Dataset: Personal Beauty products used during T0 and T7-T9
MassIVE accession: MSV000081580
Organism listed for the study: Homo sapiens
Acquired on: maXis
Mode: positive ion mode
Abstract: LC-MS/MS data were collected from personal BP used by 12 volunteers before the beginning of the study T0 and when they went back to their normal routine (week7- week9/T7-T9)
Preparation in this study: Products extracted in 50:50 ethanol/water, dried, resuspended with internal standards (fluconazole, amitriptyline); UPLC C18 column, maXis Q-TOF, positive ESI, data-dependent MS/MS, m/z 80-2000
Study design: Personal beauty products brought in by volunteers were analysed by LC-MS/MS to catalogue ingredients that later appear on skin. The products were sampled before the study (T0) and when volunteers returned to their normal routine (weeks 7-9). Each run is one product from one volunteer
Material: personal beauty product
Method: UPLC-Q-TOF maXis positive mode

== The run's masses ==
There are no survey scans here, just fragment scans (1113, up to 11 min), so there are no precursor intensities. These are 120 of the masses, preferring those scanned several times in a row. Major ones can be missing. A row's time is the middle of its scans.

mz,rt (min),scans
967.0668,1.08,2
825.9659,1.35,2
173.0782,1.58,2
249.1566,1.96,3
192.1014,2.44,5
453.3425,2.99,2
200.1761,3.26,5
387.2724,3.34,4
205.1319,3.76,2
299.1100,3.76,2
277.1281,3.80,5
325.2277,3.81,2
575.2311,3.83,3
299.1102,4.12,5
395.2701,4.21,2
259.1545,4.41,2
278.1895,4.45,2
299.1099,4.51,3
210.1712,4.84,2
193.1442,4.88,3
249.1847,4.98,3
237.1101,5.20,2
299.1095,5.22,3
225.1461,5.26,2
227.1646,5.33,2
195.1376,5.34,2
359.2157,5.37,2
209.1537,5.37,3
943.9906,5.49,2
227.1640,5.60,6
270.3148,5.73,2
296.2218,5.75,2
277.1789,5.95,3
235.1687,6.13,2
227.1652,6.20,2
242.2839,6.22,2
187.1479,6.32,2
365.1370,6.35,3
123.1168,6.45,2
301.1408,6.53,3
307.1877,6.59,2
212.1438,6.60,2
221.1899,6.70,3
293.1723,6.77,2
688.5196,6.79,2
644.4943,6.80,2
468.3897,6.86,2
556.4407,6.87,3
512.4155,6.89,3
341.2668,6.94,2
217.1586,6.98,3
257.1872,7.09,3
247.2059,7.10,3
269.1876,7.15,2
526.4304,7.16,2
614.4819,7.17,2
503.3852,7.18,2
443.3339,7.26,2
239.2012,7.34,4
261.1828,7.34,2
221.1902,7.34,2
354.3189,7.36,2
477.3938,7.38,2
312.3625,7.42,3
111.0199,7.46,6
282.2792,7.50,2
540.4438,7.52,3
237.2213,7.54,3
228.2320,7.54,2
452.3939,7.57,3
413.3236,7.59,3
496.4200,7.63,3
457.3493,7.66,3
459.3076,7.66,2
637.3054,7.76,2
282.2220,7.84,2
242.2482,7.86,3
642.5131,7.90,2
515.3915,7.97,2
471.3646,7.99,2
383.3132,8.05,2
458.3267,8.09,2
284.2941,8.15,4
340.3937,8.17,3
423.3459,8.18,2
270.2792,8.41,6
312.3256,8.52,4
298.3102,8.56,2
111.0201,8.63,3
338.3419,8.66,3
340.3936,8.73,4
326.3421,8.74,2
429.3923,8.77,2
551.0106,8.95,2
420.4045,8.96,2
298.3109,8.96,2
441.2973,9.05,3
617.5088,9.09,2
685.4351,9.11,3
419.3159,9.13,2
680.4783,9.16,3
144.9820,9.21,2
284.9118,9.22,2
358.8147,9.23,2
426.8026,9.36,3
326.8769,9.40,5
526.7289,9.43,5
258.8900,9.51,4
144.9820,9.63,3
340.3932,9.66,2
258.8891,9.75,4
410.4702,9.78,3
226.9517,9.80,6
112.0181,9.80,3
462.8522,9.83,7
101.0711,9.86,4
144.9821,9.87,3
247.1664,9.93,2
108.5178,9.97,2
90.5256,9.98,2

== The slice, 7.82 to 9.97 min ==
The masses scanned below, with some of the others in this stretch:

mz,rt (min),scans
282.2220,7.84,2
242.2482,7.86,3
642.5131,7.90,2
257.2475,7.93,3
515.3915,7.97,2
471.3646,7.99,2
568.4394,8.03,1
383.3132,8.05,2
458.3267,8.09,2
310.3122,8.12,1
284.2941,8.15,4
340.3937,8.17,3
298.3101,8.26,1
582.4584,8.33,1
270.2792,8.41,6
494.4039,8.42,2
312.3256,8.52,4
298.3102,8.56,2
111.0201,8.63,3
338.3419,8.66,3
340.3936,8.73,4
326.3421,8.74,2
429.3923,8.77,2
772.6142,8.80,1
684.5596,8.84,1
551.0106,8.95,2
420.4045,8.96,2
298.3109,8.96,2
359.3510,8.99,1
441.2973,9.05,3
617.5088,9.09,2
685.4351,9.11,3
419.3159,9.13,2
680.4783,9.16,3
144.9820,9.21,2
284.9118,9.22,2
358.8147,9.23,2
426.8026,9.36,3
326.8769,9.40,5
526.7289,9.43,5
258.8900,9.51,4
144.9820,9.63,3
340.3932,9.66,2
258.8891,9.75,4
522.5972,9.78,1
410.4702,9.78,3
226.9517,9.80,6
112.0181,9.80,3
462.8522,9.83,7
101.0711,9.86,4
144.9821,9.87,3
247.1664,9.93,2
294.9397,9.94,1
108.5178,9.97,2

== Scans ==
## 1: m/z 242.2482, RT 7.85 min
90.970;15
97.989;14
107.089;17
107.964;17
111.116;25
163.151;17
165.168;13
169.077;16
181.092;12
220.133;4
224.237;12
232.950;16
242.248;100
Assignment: Neutral losses: H2O to 224.237. Small ions: 111.116 C8H15+.

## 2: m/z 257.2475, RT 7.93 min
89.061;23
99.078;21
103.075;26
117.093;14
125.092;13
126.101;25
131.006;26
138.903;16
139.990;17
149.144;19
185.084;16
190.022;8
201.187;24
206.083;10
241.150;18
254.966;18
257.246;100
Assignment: Ion C16H33O2+, likely [M+H]+ of C16H32O2; structure open. Some main peaks are unassigned, so the spectrum may be mixed.

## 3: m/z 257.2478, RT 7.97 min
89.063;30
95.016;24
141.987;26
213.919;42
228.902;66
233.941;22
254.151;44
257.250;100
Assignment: Composition C16H33O2+; not identified further. This scan alone may not settle the call. Some main peaks are unassigned, so the spectrum may be mixed.

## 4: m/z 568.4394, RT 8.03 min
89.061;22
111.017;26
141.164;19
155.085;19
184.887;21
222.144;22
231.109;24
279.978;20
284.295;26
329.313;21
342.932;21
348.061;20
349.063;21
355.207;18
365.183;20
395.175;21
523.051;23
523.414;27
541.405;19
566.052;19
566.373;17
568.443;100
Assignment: Neutral losses: CH3NO to 523.414. Small ions: 141.164 C10H21+, 89.061 C4H9O2+. Possible markers: 89.061 (polyethylene glycol unit).

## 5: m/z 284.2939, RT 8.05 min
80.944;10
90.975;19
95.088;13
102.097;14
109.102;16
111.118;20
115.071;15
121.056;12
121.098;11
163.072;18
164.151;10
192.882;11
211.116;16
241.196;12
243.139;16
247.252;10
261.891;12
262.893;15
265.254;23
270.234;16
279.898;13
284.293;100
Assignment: Tentative composition C18H38NO+. Some main peaks are unassigned, so the spectrum may be mixed.

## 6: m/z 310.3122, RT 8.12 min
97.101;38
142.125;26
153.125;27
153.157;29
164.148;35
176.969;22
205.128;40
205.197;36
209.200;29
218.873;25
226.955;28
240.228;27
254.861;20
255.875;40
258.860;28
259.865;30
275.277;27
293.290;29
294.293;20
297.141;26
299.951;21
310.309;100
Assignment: Tentative composition C20H40NO+. The call may need more than this one scan. Some main peaks are unassigned, so the spectrum may be mixed.

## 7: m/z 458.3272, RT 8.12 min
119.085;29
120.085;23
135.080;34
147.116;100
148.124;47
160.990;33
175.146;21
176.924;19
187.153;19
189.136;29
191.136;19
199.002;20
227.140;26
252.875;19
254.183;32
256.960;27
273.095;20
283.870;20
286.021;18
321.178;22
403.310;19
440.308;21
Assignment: Tentative composition C28H44NO4+. Some main peaks are unassigned, so the spectrum may be mixed.

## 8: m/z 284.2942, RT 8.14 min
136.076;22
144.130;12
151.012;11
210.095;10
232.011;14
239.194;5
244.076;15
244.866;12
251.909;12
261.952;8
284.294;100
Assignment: Tentative composition C18H38NO+.

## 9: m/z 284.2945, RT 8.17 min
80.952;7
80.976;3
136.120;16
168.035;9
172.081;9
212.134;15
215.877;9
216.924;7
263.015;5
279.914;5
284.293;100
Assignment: Tentative composition C18H38NO+.

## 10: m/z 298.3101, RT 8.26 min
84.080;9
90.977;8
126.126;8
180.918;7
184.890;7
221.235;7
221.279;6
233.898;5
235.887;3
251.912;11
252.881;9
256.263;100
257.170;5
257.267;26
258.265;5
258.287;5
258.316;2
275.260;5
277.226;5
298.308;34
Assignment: Ion C19H40NO+, likely [M+H]+ of C19H39NO; structure open. Estimated probability 0.70.
Structure candidates for C19H39NO [M+H]+, most likely first:
Hexadecanoic acid propylamide, CCCCCCCCCCCCCCCC(=O)NCCC (0.17)
Palmitoylisopropylamide, CCCCCCCCCCCCCCCC(=O)NC(C)C (0.03)
none of these (0.80)
Annotated peaks:
84.080: C5H10N+
256.263: C16H34NO+ (loss of C3H6)
298.308: C19H40NO+ (precursor)

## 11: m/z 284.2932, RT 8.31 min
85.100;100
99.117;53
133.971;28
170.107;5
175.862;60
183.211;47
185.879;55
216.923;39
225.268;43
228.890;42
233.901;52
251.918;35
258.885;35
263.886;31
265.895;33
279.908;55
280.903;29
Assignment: Composition C18H38NO+; not identified further. This scan alone may not settle the call. Some main peaks are unassigned, so the spectrum may be mixed.

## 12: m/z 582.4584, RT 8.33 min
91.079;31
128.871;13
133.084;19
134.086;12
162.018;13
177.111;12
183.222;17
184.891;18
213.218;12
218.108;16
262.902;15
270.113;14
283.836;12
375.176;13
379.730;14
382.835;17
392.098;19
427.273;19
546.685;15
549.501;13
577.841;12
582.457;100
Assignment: Tentative composition C30H64NO9+. The call may need more than this one scan. Some main peaks are unassigned, so the spectrum may be mixed.

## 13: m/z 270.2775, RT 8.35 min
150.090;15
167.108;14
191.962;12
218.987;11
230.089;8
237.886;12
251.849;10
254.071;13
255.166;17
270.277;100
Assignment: Tentative composition C17H36NO+. This scan alone may not settle the call.

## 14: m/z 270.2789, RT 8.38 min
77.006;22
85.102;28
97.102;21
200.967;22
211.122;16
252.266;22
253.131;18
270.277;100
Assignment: Tentative composition C17H36NO+.

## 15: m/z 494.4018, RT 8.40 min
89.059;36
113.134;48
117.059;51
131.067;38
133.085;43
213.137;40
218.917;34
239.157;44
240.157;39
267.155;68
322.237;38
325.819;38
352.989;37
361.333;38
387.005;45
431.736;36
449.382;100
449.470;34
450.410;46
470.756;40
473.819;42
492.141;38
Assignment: Neutral losses: CO2 to 450.410, CH3NO to 449.382. Small ions: 89.059 C4H9O2+. Possible markers: 89.059 (polyethylene glycol unit).

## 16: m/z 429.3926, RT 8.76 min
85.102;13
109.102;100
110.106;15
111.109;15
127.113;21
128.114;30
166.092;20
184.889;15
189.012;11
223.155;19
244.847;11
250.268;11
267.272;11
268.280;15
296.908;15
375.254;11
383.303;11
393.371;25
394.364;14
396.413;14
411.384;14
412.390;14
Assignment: Tentative composition C26H53O4+. Some main peaks are unassigned, so the spectrum may be mixed.

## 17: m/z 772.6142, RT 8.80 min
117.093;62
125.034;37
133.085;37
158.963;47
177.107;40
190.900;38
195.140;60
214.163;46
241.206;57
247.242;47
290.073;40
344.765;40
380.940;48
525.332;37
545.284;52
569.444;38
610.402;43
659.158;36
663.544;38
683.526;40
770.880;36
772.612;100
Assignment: Tentative composition C40H86NO12+. This ion alone may not settle the call. Some main peaks are unassigned, so the spectrum may be mixed.

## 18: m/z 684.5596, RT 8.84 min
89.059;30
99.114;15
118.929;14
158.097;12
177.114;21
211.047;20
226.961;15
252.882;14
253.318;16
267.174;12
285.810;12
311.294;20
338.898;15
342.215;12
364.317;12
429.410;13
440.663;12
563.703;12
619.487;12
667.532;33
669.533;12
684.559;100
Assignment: Neutral losses: NH3 to 667.532. Small ions: 158.097 C11H12N+, 89.059 C4H9O2+. Possible markers: 89.059 (polyethylene glycol unit).

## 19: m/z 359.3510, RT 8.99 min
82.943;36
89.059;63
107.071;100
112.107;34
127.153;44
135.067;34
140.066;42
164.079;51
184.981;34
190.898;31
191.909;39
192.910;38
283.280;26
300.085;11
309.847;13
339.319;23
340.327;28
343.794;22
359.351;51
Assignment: Composition C22H47O3+; not identified further. This scan alone may not settle the call. Some main peaks are unassigned, so the spectrum may be mixed.

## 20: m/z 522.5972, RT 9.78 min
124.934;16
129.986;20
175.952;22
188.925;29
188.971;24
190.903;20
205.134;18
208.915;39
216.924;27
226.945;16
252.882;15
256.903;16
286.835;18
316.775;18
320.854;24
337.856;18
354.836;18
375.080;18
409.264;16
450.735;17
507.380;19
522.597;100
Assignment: Tentative composition C36H76N+. Some main peaks are unassigned, so the spectrum may be mixed.

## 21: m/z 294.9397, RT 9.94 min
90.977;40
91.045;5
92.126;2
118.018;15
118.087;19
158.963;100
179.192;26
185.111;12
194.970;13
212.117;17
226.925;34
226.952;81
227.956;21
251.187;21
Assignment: Reads as salt cluster ion. Estimated probability 0.80.

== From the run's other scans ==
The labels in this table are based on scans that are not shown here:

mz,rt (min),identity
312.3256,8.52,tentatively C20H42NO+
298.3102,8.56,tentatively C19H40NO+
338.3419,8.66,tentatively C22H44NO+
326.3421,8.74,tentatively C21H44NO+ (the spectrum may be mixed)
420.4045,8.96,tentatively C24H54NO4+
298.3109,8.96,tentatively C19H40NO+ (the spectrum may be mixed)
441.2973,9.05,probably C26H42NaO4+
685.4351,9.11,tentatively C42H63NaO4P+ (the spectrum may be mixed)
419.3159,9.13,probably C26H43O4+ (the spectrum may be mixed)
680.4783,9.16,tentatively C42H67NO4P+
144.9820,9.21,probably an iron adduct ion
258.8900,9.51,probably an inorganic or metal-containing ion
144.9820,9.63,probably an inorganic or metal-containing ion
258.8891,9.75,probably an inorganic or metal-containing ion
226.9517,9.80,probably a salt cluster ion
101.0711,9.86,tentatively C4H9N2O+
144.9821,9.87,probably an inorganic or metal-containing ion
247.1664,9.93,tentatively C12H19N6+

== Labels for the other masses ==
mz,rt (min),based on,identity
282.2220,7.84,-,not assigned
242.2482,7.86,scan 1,not assigned
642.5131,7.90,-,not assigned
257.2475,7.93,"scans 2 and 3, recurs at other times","probably C16H32O2 [M+H]+ (the spectrum may be mixed) (perhaps background, or a peak's tail)"
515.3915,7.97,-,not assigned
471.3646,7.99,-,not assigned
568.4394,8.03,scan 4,not assigned
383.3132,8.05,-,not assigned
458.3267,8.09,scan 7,tentatively C28H44NO4+ (the spectrum may be mixed)
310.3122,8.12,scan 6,tentatively C20H40NO+ (the spectrum may be mixed)
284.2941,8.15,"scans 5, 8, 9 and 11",tentatively C18H38NO+ (the spectrum may be mixed)
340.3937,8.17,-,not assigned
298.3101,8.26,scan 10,probably C19H39NO [M+H]+
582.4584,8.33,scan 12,tentatively C30H64NO9+ (the spectrum may be mixed)
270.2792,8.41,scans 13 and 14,tentatively C17H36NO+
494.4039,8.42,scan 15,not assigned
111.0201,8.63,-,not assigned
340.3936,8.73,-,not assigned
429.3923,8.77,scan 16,tentatively C26H53O4+ (the spectrum may be mixed)
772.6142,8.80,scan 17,tentatively C40H86NO12+ (the spectrum may be mixed)
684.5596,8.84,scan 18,not assigned
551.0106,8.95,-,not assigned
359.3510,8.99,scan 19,probably C22H47O3+ (the spectrum may be mixed)
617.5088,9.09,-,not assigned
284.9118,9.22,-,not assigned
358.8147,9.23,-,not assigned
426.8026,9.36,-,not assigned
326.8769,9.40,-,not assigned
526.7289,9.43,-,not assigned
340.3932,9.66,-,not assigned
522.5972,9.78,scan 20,tentatively C36H76N+ (the spectrum may be mixed)
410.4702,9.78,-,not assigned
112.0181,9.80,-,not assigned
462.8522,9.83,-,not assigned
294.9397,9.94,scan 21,probably a salt cluster ion
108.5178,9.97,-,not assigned